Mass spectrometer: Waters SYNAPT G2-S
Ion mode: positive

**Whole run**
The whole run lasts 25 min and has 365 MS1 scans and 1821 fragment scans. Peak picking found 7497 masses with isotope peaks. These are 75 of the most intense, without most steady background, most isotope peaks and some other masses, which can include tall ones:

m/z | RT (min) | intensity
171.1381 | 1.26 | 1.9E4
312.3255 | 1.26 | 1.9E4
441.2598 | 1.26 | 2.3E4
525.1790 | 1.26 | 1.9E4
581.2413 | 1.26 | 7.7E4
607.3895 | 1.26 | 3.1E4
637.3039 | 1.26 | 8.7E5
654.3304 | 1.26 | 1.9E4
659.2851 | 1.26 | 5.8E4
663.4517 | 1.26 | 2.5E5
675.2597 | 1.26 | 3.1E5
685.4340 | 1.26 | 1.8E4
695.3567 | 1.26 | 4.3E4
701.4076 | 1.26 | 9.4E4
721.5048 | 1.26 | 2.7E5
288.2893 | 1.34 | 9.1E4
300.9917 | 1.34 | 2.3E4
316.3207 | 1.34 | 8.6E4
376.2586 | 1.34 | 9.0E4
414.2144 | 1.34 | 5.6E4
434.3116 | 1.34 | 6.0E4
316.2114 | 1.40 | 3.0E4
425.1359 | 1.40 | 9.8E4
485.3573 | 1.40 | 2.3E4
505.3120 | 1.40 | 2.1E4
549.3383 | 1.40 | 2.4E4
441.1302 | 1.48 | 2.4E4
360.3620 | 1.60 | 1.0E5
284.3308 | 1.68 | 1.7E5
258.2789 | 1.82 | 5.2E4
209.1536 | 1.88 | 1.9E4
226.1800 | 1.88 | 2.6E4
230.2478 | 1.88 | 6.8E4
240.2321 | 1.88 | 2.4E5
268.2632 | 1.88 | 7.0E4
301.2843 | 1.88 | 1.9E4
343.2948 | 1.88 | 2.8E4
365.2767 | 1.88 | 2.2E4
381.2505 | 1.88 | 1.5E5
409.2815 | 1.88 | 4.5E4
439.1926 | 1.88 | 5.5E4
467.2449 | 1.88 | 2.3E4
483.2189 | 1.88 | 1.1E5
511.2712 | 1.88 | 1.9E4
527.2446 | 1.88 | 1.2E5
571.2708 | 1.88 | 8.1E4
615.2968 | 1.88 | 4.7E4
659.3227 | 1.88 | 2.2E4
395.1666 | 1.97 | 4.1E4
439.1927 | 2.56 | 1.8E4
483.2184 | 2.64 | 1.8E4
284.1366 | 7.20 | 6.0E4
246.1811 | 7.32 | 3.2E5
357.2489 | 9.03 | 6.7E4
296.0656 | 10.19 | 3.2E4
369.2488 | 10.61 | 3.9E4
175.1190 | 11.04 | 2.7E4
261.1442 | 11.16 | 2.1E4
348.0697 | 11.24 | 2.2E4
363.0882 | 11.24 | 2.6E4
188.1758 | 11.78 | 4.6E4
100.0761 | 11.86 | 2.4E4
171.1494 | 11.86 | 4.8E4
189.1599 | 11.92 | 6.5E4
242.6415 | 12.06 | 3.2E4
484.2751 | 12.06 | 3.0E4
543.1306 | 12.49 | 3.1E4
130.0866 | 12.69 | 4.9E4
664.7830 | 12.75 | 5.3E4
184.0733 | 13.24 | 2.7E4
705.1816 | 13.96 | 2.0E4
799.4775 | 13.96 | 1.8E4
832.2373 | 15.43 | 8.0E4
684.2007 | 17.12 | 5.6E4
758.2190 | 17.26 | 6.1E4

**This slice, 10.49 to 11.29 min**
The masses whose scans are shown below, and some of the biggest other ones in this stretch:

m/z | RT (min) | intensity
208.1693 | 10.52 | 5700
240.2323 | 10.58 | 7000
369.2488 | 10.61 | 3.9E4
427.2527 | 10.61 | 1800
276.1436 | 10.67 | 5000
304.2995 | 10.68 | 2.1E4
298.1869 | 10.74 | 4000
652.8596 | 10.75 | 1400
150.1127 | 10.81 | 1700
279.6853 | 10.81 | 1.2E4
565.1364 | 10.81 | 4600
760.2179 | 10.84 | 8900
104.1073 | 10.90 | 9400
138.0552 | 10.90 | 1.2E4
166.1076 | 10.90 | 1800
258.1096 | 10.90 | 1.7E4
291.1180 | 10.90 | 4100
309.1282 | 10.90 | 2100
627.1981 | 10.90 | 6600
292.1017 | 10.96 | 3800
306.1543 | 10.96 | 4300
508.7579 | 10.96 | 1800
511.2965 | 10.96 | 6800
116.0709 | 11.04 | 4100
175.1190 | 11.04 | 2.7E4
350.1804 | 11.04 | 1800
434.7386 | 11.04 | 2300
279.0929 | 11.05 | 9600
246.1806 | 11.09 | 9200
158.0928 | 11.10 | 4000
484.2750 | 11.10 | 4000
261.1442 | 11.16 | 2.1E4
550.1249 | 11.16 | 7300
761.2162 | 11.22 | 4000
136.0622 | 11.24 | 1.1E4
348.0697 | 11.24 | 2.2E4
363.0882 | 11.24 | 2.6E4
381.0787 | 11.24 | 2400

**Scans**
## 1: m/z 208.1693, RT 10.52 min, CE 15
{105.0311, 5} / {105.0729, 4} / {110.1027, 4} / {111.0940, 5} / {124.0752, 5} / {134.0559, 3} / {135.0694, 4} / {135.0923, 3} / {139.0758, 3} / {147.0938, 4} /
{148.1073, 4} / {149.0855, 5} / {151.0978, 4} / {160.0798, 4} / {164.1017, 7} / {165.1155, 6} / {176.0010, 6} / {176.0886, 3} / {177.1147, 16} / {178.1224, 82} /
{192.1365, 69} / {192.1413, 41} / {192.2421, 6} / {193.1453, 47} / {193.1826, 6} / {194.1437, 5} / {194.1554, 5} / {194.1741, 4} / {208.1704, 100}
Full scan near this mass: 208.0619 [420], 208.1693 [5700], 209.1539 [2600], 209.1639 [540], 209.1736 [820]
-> Ion C13H22NO+, likely [M+H]+ of C13H21NO; structure open. Estimated probability 0.82.
Peak formulas, by exact mass:
m/z 208.1704 C13H22NO+ (precursor)
m/z 193.1453 C12H19NO+•
m/z 178.1224 C11H16NO+ loss of C2H6
m/z 124.0752 C7H10NO+ loss of C6H12

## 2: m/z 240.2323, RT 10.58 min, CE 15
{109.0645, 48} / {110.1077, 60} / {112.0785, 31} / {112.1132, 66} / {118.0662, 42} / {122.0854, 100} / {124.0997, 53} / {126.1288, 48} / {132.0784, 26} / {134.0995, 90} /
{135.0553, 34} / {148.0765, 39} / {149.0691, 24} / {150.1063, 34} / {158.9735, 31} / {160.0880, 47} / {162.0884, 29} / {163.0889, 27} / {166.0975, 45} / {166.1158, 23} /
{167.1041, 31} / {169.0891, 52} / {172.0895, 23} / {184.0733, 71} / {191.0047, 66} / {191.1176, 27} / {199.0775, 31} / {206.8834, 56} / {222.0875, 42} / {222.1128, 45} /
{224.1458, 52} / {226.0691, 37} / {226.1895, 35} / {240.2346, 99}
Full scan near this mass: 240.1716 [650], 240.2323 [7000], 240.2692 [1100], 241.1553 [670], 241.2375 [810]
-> No formula scored well. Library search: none.

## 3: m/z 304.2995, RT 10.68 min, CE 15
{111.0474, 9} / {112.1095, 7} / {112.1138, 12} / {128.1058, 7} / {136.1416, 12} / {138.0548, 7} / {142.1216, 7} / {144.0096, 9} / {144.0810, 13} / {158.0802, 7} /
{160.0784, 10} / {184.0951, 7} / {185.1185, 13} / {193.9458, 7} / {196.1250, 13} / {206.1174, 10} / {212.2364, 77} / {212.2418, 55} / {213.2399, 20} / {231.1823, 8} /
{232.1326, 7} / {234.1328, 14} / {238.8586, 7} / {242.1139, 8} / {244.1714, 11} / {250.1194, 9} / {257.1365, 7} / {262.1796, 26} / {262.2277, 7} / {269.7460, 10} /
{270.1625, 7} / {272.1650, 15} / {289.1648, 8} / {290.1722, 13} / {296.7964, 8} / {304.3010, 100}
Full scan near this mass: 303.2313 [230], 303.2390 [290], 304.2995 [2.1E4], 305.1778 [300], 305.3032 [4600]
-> Tentative composition C21H38N+.

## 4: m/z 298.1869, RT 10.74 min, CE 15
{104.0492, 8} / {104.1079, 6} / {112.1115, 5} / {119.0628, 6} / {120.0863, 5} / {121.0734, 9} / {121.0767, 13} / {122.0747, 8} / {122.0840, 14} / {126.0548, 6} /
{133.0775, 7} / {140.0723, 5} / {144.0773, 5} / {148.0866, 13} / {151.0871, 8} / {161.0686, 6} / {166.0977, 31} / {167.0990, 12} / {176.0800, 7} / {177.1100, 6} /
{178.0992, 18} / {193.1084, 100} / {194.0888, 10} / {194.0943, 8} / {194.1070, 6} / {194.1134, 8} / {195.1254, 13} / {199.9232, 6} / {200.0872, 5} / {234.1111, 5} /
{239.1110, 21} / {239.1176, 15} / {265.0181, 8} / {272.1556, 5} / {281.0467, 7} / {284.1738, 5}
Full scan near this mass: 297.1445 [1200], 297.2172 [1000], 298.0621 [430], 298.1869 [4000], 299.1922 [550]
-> Tentative composition C13H24N5O3+. Estimated probability 0.71.
Ranked candidates for C13H24N5O3 [M]+:
Diphthamide, C[N+](C)(C)C(CCc1nc(CC(N)C(=O)O)c[nH]1)C(N)=O (0.28)
not listed (0.72)
Peak formulas, by exact mass:
m/z 195.1254 C11H17NO2+•
m/z 193.1084 C9H13N4O+
m/z 166.0977 C8H12N3O+
m/z 151.0871 C8H11N2O+
m/z 148.0866 C8H10N3+
m/z 144.0773 C5H10N3O2+
m/z 126.0548 C6H8NO2+
m/z 122.0840 C7H10N2+•
m/z 121.0767 C7H9N2+
m/z 112.1115 C7H14N+
m/z 104.1079 C5H14NO+
m/z 104.0492 C7H6N+

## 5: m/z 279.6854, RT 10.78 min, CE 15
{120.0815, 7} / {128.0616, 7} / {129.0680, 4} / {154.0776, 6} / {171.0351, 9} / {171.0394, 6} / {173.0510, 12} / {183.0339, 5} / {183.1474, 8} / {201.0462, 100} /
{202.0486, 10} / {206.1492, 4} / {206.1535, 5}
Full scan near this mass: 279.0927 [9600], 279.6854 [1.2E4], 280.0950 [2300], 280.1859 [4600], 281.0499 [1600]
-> Likely multiply charged ion. This ion alone may not settle the call. Estimated probability 0.90. The spectrum may be mixed.

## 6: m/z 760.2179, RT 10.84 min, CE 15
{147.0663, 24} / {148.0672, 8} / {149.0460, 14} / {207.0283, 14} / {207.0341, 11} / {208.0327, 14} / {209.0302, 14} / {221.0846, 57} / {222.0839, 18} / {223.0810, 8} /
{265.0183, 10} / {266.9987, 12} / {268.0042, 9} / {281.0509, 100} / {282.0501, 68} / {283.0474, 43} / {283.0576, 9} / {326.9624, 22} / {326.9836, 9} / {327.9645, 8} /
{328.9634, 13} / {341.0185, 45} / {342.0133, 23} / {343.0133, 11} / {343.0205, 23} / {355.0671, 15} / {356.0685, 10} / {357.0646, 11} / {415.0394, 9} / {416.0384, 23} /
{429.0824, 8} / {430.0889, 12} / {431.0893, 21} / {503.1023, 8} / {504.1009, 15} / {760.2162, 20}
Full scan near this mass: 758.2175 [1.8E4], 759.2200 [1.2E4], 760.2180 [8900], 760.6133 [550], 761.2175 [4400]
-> By mass alone: 149.0460 C6H5N4O+, 147.0663 C7H7N4+. No formula scored well. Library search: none.

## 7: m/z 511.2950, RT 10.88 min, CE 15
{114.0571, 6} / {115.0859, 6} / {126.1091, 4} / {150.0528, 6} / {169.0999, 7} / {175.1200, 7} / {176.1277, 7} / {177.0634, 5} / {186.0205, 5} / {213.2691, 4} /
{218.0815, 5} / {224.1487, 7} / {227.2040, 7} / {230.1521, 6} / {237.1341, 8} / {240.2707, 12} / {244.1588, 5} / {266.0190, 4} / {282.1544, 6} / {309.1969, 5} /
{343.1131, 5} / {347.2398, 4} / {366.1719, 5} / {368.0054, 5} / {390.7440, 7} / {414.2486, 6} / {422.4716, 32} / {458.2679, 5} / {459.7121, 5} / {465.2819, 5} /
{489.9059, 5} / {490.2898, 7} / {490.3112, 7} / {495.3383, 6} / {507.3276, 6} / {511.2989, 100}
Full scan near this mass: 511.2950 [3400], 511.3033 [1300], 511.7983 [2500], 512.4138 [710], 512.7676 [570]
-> Likely multiply charged ion. This ion alone may not settle the call. Estimated probability 0.90. The spectrum may be mixed.

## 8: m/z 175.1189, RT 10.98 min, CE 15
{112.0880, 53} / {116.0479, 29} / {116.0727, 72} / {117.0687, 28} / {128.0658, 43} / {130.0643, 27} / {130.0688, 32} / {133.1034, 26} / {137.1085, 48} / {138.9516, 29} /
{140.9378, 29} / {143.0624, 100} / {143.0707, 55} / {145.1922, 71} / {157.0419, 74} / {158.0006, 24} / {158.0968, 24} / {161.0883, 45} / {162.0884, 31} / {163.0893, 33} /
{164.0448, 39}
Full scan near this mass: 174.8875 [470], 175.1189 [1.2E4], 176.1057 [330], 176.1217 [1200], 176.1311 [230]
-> No formula scored well. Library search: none.

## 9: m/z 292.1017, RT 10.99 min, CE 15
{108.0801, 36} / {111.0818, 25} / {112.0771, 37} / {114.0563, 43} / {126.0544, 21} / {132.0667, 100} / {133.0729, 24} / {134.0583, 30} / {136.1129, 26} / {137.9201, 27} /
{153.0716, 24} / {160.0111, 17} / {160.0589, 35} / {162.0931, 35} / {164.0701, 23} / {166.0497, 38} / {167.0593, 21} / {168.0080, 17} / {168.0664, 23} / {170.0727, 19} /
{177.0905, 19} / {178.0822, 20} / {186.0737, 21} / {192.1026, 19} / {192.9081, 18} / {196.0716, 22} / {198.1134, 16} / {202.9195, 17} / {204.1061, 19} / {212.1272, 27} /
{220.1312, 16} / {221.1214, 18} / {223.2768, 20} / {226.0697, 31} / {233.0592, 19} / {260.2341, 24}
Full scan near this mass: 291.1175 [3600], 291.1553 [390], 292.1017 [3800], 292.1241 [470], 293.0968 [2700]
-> Ion formula C11H18NO8+; adduct and structure open. A better scan would help confirm this. The spectrum may be mixed.

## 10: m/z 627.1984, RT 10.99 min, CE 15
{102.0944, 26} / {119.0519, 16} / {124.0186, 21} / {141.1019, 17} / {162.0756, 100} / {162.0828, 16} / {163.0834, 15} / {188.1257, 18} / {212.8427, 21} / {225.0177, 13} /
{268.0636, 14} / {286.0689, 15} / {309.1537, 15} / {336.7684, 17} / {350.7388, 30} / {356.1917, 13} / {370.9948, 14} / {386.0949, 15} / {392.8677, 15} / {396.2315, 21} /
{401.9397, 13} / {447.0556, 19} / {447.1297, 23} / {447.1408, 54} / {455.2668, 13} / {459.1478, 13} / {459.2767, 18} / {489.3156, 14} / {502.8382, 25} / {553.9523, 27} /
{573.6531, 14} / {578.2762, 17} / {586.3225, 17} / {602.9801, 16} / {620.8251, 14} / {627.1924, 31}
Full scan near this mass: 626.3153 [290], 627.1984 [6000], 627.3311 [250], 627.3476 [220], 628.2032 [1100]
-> By mass alone: 141.1019 C7H13N2O+. No formula scored well. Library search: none.

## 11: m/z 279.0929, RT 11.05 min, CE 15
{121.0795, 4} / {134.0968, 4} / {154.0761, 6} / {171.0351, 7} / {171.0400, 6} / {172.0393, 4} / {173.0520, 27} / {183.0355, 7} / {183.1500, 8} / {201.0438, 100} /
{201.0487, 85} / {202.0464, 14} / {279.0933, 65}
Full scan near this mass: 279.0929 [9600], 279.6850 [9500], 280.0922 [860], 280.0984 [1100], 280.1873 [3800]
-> Ion formula C18H16OP+; adduct and structure open. A better scan would help confirm this. Some main peaks are unassigned, so the spectrum may be mixed. The spectrum may be mixed.

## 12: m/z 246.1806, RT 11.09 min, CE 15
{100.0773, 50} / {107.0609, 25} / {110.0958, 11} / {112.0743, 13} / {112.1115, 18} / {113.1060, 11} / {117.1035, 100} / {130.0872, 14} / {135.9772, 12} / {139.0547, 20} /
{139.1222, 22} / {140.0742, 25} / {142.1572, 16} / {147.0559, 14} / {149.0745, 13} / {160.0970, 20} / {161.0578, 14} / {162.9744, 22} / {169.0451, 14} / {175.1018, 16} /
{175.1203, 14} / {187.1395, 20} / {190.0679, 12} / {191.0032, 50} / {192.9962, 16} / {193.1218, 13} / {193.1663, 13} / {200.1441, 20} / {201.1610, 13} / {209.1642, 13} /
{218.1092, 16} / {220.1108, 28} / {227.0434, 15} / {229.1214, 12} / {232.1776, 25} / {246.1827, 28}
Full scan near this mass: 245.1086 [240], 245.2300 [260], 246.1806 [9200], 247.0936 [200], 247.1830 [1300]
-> By mass alone: 160.0970 C7H14NO3+. No formula scored well. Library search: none.

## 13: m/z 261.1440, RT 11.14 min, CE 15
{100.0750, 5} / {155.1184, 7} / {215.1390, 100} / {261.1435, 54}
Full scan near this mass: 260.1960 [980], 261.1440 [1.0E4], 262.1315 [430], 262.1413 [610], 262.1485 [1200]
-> Ion C11H21N2O5+, likely [M+H]+ of C11H20N2O5; structure open. Estimated probability 0.73.
Peak formulas, by exact mass:
m/z 261.1435 C11H21N2O5+ (precursor)
m/z 215.1390 C10H19N2O3+ loss of CH2O2
m/z 155.1184 C8H15N2O+
m/z 100.0750 C5H10NO+

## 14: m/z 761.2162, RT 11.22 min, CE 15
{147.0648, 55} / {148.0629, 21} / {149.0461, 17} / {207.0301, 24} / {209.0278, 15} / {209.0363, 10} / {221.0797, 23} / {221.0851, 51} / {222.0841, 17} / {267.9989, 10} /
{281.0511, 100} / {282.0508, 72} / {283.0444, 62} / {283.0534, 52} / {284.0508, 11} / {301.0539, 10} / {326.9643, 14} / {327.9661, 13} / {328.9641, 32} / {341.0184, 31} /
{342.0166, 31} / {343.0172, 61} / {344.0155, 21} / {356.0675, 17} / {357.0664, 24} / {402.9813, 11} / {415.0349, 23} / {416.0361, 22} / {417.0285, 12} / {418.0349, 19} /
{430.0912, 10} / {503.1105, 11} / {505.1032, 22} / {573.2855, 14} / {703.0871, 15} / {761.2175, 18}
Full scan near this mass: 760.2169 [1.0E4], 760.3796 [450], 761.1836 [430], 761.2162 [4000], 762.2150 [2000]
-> Likely siloxane background ion. A better scan would help confirm this. Estimated probability 0.93. The spectrum may be mixed.

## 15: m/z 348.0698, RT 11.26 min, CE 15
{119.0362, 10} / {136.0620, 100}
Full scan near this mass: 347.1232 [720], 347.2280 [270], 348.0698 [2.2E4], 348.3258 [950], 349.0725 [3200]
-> Likely adenosine 5'-monophosphate, Nc1ncnc2c1ncn2C1OC(COP(=O)(O)O)C(O)C1O or a close isomer (C10H14N5O7P, [M+H]+). Estimated probability 0.84.
Ranked candidates for C10H14N5O7P [M+H]+:
adenosine 5'-monophosphate, Nc1ncnc2c1ncn2C1OC(COP(=O)(O)O)C(O)C1O (0.30)
3'-AMP, Nc1ncnc2c1ncn2C1OC(CO)C(OP(=O)(O)O)C1O (0.05)
2'-Adenylic acid, Nc1ncnc2c1ncn2C1OC(CO)C(O)C1OP(=O)(O)O (0.04)
not listed (0.61)
Peak formulas, by exact mass:
m/z 136.0620 C5H6N5+

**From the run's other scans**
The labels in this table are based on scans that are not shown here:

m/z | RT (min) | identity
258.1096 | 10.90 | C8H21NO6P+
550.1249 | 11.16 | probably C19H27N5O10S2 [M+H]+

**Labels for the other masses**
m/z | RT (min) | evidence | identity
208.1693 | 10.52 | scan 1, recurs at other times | probably C13H21NO [M+H]+ (perhaps background, or a peak's tail)
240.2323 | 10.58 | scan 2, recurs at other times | unassigned (perhaps background, or a peak's tail)
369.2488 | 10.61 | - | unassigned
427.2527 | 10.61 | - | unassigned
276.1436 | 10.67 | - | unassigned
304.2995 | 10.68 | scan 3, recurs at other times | tentatively C21H38N+ (perhaps background, or a peak's tail)
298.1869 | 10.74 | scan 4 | tentatively C13H24N5O3+
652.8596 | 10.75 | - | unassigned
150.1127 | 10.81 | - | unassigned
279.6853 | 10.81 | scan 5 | probably a multiply charged ion
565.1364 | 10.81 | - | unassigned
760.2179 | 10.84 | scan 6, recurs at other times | unassigned (perhaps background, or a peak's tail)
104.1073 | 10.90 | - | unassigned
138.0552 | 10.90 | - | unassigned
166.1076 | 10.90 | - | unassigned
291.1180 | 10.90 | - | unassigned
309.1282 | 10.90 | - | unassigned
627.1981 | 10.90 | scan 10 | unassigned
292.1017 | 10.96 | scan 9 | probably C11H18NO8+ (the spectrum may be mixed)
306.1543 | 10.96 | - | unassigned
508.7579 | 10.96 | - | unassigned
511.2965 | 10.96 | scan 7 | probably a multiply charged ion
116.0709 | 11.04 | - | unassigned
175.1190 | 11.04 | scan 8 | unassigned
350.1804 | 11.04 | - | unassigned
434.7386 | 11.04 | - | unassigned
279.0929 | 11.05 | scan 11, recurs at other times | probably C18H16OP+ (the spectrum may be mixed) (perhaps background, or a peak's tail)
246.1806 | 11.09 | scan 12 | unassigned
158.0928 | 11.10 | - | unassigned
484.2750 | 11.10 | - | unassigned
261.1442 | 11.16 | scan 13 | probably C11H20N2O5 [M+H]+
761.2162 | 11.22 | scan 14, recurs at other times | probably a siloxane background ion (perhaps background, or a peak's tail)
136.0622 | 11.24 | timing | probably an in-source fragment of the molecule that gives 348.0697 (likely adenosine 5'-monophosphate or an isomer)
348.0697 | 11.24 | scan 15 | likely adenosine 5'-monophosphate or an isomer, C10H14N5O7P [M+H]+
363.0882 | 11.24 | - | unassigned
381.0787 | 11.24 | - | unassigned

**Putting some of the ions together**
- At 11.24 min, 2 masses probably come from one molecule, likely adenosine 5'-monophosphate or an isomer (C10H14N5O7P): 348.0697 [M+H]+ and 136.0622 fragment.